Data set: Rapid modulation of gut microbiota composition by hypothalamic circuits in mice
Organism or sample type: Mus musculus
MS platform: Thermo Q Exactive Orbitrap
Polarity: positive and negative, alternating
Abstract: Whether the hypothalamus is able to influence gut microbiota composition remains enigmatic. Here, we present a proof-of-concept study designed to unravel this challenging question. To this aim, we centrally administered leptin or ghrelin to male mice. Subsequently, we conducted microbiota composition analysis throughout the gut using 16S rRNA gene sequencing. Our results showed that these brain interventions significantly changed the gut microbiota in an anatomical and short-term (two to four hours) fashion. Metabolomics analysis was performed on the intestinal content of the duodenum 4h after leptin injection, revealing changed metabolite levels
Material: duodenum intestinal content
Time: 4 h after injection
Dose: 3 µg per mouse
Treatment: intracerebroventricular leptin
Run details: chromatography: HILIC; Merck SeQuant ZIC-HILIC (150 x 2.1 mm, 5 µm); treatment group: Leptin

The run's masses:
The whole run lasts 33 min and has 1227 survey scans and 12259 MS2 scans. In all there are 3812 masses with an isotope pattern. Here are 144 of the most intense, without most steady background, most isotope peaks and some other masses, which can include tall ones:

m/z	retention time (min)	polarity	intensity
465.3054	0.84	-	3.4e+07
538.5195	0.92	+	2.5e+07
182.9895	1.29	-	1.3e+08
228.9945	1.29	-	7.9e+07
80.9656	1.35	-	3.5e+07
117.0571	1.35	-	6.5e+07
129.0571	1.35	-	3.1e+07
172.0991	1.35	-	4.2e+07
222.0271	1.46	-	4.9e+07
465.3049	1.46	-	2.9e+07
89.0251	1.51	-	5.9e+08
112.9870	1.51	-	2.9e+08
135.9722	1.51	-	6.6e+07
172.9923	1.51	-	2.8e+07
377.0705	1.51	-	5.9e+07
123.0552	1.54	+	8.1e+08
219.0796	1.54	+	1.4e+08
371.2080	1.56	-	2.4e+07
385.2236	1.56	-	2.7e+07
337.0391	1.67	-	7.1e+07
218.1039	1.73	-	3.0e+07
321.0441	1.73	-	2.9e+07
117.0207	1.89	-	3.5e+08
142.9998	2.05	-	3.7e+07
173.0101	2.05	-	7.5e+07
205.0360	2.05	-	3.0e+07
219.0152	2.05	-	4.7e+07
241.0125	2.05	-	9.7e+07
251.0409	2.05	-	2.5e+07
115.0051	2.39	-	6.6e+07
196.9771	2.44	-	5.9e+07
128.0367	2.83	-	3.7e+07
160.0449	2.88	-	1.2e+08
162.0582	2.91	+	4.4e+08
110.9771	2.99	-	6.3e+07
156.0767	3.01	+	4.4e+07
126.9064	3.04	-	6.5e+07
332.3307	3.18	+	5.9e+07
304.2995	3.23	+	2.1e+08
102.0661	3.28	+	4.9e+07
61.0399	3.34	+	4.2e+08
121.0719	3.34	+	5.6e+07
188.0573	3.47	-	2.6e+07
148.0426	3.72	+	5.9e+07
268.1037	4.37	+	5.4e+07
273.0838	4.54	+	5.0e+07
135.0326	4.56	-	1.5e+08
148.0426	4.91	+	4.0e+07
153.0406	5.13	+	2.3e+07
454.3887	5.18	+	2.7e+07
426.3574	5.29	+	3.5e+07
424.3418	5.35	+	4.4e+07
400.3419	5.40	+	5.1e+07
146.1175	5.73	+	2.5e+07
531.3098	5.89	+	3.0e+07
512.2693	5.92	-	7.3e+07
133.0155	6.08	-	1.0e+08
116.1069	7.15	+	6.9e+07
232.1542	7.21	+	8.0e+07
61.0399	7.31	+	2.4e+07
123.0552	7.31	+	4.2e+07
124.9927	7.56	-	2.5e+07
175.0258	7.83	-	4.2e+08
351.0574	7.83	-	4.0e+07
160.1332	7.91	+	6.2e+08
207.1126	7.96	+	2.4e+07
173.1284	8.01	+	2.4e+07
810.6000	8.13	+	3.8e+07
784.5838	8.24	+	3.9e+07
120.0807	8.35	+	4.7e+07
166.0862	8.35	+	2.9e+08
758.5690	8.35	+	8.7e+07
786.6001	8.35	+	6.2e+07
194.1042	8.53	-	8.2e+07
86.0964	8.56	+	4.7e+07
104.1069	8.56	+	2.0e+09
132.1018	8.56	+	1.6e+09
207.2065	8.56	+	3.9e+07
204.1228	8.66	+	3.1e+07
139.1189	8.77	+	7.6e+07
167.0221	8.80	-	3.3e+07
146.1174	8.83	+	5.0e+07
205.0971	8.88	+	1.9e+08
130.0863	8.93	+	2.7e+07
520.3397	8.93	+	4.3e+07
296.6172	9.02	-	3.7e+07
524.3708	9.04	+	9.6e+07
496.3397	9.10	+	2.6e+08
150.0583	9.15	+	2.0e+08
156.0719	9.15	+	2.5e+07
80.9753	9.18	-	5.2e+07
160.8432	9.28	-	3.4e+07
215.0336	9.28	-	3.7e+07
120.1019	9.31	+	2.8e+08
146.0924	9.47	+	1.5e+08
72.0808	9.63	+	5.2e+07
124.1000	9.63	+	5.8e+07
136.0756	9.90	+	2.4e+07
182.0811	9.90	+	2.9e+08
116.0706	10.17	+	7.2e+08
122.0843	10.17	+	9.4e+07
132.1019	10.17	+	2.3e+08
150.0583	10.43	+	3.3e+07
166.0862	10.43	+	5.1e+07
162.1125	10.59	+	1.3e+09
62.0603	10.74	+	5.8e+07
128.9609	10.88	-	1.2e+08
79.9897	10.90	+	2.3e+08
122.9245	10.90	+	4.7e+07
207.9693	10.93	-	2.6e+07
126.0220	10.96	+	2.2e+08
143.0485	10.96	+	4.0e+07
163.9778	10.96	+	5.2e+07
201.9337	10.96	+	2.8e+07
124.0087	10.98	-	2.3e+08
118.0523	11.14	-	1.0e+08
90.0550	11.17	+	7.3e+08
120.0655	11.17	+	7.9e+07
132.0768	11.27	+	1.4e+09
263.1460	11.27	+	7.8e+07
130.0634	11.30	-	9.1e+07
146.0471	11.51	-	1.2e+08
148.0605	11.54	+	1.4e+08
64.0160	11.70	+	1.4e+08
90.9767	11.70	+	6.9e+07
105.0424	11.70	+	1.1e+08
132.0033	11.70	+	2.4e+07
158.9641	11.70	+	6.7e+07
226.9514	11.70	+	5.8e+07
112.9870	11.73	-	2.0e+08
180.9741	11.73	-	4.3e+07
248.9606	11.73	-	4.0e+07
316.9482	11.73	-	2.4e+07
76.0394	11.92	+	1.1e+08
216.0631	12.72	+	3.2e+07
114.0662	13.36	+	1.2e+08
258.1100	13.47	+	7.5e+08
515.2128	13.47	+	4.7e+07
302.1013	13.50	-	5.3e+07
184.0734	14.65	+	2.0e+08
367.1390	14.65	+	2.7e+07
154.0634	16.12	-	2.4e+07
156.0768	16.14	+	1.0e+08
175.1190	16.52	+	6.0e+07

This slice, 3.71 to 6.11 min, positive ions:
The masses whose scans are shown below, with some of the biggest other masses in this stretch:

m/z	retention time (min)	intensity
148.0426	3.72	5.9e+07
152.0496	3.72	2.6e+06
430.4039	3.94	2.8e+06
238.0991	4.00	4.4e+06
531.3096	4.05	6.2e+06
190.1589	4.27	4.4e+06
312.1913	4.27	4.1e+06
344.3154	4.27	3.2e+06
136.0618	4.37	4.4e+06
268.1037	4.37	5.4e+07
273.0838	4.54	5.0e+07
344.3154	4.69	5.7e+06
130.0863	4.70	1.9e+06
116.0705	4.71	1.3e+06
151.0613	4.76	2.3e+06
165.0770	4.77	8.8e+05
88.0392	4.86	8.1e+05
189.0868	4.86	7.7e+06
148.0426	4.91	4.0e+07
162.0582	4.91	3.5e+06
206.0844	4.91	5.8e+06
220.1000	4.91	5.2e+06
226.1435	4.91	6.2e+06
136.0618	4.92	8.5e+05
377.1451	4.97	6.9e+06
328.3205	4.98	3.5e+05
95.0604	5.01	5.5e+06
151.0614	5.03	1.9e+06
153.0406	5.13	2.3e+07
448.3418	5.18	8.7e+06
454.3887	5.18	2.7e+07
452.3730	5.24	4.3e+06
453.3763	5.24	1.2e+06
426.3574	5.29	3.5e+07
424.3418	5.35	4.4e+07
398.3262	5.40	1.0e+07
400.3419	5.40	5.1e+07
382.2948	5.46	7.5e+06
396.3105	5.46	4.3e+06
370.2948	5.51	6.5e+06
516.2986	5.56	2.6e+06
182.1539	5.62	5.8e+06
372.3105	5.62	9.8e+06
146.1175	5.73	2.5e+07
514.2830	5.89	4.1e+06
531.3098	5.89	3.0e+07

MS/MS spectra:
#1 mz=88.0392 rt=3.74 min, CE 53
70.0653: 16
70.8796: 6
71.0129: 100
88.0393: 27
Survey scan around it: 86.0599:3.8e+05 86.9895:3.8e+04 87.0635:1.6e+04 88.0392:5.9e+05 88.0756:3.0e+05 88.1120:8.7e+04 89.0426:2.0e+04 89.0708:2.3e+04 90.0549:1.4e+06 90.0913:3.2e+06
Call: Ion formula C3H6NO2+; adduct and structure open. Confidence 1.00.
Peak assignments:
  m/z 88.0393 precursor
  m/z 71.0129 C3H3O2+

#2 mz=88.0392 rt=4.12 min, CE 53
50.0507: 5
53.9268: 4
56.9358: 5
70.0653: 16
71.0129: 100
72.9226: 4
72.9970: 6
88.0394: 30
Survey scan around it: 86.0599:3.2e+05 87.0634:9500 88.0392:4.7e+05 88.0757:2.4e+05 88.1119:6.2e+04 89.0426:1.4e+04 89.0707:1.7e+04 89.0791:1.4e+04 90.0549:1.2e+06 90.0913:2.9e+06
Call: Ion formula C3H6NO2+; adduct and structure open. Confidence 1.00.
Peak assignments:
  m/z 88.0394 precursor
  m/z 71.0129 C3H3O2+

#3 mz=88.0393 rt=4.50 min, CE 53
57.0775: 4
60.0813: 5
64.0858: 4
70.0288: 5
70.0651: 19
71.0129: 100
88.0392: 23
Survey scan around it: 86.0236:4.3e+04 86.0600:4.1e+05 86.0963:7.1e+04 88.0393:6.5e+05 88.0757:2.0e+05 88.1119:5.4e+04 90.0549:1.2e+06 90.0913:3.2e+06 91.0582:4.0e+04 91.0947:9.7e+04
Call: Ion formula C3H6NO2+; adduct and structure open. Confidence 1.00.
Peak assignments:
  m/z 88.0392 precursor
  m/z 71.0129 C3H3O2+
  m/z 70.0288 C3H4NO+

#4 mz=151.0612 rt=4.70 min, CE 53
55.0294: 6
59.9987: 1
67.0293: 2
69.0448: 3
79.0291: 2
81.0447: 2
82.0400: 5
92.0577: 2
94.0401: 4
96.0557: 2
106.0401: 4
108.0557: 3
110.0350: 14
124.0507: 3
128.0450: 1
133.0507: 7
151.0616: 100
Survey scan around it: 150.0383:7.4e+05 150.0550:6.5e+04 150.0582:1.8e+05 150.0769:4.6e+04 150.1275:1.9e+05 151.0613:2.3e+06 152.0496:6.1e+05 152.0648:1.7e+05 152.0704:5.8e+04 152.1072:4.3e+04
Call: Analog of Hypoxanthine (O=c1[nH]cnc2[nH]cnc12); mass difference +14.0157, +CH2. Formula C6H6N4O, [M+H]+. Treat the relationship as a lead only.
Peak assignments:
  m/z 151.0616 precursor
  m/z 133.0507 C6H5N4+
  m/z 124.0507 C5H6N3O+
  m/z 110.0350 C4H4N3O+
  m/z 108.0557 C5H6N3+
  m/z 106.0401 C5H4N3+
  m/z 96.0557 C4H6N3+
  m/z 94.0401 C4H4N3+
  m/z 82.0400 C3H4N3+
  m/z 81.0447 C4H5N2+
  m/z 79.0291 C4H3N2+
  m/z 69.0448 C3H5N2+
  m/z 67.0293 C3H3N2+
  m/z 55.0294 C2H3N2+

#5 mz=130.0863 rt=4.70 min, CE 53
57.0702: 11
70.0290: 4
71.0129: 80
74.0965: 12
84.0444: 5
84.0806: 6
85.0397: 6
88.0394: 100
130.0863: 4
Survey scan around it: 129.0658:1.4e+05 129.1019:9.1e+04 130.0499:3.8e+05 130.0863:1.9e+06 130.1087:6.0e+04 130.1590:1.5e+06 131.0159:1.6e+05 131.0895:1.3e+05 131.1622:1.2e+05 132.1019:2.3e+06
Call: Likely formula C6H11NO2 ([M+H]+, ion C6H12NO2+). Confidence 0.95.
Peak assignments:
  m/z 130.0863 precursor
  m/z 88.0394 C3H6NO2+
  m/z 84.0806 C5H10N+
  m/z 84.0444 C4H6NO+
  m/z 74.0965 C4H12N+
  m/z 71.0129 C3H3O2+
  m/z 70.0290 C3H4NO+
  m/z 57.0702 C4H9+
Possible structures for C6H11NO2 [M+H]+ (probability):
  9% CC(C)NC(=O)C=CO (in silico)
  3% 3-propoxyprop-2-enamide, CCCOC=CC(N)=O
  3% 3-hydroxy-N-propylprop-2-enamide, CCCNC(=O)C=CO
  85% something else

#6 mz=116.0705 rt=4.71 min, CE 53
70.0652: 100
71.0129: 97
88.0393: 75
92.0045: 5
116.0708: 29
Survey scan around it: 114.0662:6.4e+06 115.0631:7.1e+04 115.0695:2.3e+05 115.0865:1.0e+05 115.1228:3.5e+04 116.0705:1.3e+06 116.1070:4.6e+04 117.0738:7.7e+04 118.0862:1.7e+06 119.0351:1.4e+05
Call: Likely formula C5H9NO2 ([M+H]+, ion C5H10NO2+). Confidence 0.97.
Peak assignments:
  m/z 116.0708 precursor
  m/z 88.0393 C3H6NO2+
  m/z 71.0129 C3H3O2+
  m/z 70.0652 C4H8N+

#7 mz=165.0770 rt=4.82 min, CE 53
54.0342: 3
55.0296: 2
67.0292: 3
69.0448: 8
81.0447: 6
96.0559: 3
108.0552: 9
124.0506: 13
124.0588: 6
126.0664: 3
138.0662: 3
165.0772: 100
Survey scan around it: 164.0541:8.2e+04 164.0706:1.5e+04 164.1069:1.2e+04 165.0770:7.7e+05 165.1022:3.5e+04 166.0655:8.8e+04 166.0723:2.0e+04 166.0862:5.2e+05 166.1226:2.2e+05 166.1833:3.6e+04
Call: Ion formula C7H9N4O+; adduct and structure open. Confidence 1.00.
Peak assignments:
  m/z 165.0772 precursor
  m/z 138.0662 C6H8N3O+
  m/z 126.0664 C5H8N3O+
  m/z 124.0506 C5H6N3O+
  m/z 108.0552 C5H6N3+
  m/z 96.0559 C4H6N3+
  m/z 81.0447 C4H5N2+
  m/z 69.0448 C3H5N2+
  m/z 67.0292 C3H3N2+
  m/z 55.0296 C2H3N2+
  m/z 54.0342 C3H4N+

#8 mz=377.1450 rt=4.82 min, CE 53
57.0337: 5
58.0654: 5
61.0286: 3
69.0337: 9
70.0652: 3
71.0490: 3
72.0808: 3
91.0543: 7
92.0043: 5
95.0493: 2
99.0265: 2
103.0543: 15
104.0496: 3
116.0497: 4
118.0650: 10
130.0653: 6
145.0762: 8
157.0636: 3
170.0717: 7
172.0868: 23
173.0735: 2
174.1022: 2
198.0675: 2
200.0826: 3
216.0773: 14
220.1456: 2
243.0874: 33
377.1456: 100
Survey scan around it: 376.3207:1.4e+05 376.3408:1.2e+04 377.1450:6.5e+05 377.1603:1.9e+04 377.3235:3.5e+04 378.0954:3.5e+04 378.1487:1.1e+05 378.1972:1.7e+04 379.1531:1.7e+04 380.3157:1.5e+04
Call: C17H20N4O6, [M+H]+: Riboflavin or an isomer (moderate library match). c1(C)cc2c(cc1C)nc1c(=O)[nH]c(=O)nc-1n2CC(O)C(O)C(O)CO.
Peak assignments:
  m/z 377.1456 precursor
  m/z 216.0773 C11H10N3O2+
  m/z 200.0826 C11H10N3O+
  m/z 172.0868 C10H10N3+
  m/z 170.0717 C10H8N3+
  m/z 157.0636 C9H7N3+•
  m/z 145.0762 C9H9N2+
  m/z 130.0653 C9H8N+
  m/z 118.0650 C8H8N+
  m/z 116.0497 C8H6N+
  m/z 104.0496 C7H6N+
  m/z 103.0543 C8H7+
  m/z 95.0493 C6H7O+
  m/z 91.0543 C7H7+
  m/z 71.0490 C4H7O+
  m/z 69.0337 C4H5O+
  m/z 61.0286 C2H5O2+
  m/z 57.0337 C3H5O+

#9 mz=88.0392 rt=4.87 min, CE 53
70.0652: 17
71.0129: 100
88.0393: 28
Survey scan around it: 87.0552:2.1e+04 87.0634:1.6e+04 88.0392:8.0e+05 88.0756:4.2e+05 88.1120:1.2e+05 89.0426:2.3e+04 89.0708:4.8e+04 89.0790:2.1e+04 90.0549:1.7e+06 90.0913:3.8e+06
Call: Ion formula C3H6NO2+; adduct and structure open. Confidence 1.00.
Peak assignments:
  m/z 88.0393 precursor
  m/z 71.0129 C3H3O2+

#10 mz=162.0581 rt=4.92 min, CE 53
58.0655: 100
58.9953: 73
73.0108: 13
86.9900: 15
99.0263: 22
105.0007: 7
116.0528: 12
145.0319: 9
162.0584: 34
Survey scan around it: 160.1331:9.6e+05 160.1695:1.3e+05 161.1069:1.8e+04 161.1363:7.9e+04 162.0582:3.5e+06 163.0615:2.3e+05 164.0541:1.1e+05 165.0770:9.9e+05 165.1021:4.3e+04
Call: Likely formula C6H11NO2S ([M+H]+, ion C6H12NO2S+). Confidence 1.00. Likely class: Carboxylic acids and derivatives.
Peak assignments:
  m/z 162.0584 precursor
  m/z 145.0319 C6H9O2S+
  m/z 116.0528 C5H10NS+
  m/z 105.0007 C3H5O2S+
  m/z 99.0263 C5H7S+
  m/z 86.9900 C3H3OS+
  m/z 73.0108 C3H5S+
  m/z 58.9953 C2H3S+
  m/z 58.0655 C3H8N+
Possible structures for C6H11NO2S [M+H]+ (probability):
  29% CC1(C)NC(C(=O)O)CS1
  24% 2-ethyl-1,3-thiazolidine-4-carboxylic acid, CCC1NC(C(=O)O)CS1
  4% 6-methylthiomorpholine-3-carboxylic acid, CC1CNC(C(=O)O)CS1
  43% something else

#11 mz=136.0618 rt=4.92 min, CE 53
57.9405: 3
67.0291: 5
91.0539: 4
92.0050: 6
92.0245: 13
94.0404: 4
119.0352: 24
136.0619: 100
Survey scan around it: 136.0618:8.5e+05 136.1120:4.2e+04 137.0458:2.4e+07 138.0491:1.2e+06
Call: Ion formula C5H6N5+; adduct and structure open. Confidence 1.00. Likely class: Imidazopyrimidines.
Peak assignments:
  m/z 136.0619 precursor
  m/z 119.0352 C5H3N4+
  m/z 94.0404 C4H4N3+
  m/z 92.0245 C4H2N3+
  m/z 67.0291 C3H3N2+

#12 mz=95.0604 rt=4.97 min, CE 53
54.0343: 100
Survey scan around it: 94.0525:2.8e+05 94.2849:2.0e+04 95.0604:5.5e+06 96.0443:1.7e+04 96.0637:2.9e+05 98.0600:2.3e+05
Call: Ion formula C5H7N2+; adduct and structure open. Confidence 1.00.
Peak assignments:
  m/z 54.0343 C3H4N+

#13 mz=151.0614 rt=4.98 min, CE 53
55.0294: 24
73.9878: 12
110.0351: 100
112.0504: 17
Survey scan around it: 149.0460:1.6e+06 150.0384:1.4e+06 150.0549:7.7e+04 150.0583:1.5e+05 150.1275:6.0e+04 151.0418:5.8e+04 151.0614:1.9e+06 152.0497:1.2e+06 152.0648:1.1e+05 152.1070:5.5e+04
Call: Ion formula C6H7N4O+; adduct and structure open. Confidence 0.99.
Peak assignments:
  m/z 112.0504 C4H6N3O+
  m/z 110.0351 C4H4N3O+
  m/z 55.0294 C2H3N2+

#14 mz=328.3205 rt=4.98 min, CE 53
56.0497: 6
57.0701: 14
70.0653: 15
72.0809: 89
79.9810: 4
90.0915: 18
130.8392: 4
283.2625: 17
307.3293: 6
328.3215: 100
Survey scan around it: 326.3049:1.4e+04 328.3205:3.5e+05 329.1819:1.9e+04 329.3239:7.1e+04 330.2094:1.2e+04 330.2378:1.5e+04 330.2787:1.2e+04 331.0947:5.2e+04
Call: Likely formula C20H41NO2 ([M+H]+, ion C20H42NO2+). Confidence 0.97.
Peak assignments:
  m/z 328.3215 precursor
  m/z 283.2625 C18H35O2+
  m/z 90.0915 C4H12NO+
  m/z 72.0809 C4H10N+
  m/z 70.0653 C4H8N+
  m/z 57.0701 C4H9+
  m/z 56.0497 C3H6N+
Possible structures for C20H41NO2 [M+H]+ (probability):
  16% 2-(dimethylamino)ethyl hexadecanoate, CCCCCCCCCCCCCCCC(=O)OCCN(C)C
  9% 1-(dimethylamino)ethyl hexadecanoate, CCCCCCCCCCCCCCCC(=O)OC(C)N(C)C
  75% something else

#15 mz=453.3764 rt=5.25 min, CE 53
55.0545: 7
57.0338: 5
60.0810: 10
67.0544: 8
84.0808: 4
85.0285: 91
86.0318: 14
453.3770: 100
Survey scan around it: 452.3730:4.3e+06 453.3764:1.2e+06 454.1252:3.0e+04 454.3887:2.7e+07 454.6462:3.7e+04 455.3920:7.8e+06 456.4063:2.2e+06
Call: Ion formula C27H50NO4+; adduct and structure open. What was isolated is the M+1 isotope of that ion. Confidence 0.98.

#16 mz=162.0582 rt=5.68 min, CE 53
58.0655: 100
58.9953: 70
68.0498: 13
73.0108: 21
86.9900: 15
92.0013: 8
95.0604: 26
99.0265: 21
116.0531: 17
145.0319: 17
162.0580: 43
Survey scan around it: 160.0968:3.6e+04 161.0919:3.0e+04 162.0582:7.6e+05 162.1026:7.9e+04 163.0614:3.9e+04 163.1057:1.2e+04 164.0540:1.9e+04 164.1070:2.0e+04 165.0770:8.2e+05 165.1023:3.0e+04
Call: Ion formula C6H12NO2S+; adduct and structure open. Confidence 1.00.
Peak assignments:
  m/z 162.0580 precursor
  m/z 145.0319 C6H9O2S+
  m/z 116.0531 C5H10NS+
  m/z 99.0265 C5H7S+
  m/z 86.9900 C3H3OS+
  m/z 73.0108 C3H5S+
  m/z 68.0498 C4H6N+
  m/z 58.9953 C2H3S+
  m/z 58.0655 C3H8N+

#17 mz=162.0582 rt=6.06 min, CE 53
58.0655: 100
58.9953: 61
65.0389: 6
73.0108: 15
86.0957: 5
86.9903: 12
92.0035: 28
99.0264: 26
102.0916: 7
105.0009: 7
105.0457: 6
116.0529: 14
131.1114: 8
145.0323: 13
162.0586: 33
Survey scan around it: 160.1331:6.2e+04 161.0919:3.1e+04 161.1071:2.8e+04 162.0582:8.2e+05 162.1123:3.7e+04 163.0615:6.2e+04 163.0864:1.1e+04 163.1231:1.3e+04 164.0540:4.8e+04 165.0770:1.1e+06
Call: Ion formula C6H12NO2S+; adduct and structure open. Confidence 1.00. Likely class: Carboxylic acids and derivatives.
Peak assignments:
  m/z 162.0586 precursor
  m/z 145.0323 C6H9O2S+
  m/z 116.0529 C5H10NS+
  m/z 105.0009 C3H5O2S+
  m/z 102.0916 C5H12NO+
  m/z 99.0264 C5H7S+
  m/z 86.9903 C3H3OS+
  m/z 86.0957 C5H12N+
  m/z 73.0108 C3H5S+
  m/z 65.0389 C5H5+
  m/z 58.9953 C2H3S+
  m/z 58.0655 C3H8N+

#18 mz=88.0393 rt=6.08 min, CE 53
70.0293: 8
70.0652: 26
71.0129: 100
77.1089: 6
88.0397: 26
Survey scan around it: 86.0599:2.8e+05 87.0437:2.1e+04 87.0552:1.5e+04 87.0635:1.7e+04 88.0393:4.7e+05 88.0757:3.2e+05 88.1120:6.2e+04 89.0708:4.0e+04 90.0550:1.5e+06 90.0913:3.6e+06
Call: Ion formula C3H6NO2+; adduct and structure open. Confidence 1.00.
Peak assignments:
  m/z 88.0397 precursor
  m/z 71.0129 C3H3O2+
  m/z 70.0293 C3H4NO+

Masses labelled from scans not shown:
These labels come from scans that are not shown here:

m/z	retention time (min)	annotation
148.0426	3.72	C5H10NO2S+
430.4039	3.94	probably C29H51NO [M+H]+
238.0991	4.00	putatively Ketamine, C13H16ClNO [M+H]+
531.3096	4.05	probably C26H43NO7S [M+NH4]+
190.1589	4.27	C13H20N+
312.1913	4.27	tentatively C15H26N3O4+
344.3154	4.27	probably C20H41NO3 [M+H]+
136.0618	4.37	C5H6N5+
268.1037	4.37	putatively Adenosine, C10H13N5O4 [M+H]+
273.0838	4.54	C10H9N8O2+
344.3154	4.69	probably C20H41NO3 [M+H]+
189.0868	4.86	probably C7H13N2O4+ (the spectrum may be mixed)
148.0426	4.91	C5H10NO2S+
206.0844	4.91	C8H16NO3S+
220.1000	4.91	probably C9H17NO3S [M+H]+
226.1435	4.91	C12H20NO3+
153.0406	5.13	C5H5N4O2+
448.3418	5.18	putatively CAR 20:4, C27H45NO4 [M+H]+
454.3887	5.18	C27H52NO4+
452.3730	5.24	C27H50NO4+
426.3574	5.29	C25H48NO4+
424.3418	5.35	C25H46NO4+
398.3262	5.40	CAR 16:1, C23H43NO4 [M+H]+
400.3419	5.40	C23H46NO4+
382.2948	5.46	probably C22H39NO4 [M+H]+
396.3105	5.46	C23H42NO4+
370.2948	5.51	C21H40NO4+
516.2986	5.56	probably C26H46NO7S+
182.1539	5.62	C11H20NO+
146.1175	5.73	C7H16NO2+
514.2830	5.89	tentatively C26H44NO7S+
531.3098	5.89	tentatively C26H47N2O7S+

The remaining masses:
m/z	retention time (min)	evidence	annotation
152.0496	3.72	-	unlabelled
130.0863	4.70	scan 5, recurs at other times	probably C6H11NO2 [M+H]+ (perhaps background, or a peak's tail)
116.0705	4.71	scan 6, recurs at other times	probably C5H9NO2 [M+H]+ (perhaps background, or a peak's tail)
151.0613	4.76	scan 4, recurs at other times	probably C6H6N4O [M+H]+ (perhaps background, or a peak's tail)
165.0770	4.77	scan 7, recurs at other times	C7H9N4O+ (perhaps background, or a peak's tail)
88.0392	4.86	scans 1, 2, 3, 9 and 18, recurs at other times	C3H6NO2+ (perhaps background, or a peak's tail)
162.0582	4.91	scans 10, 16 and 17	probably C6H11NO2S [M+H]+
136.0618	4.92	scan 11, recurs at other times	C5H6N5+ (perhaps background, or a peak's tail)
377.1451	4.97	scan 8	tentatively Riboflavin or an isomer, C17H20N4O6 [M+H]+
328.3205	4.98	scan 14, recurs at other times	probably C20H41NO2 [M+H]+ (perhaps background, or a peak's tail)
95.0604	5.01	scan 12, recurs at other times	C5H7N2+ (perhaps background, or a peak's tail)
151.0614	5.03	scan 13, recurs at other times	C6H7N4O+ (perhaps background, or a peak's tail)
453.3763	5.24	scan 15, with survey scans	probably an isotope peak of 452.3730
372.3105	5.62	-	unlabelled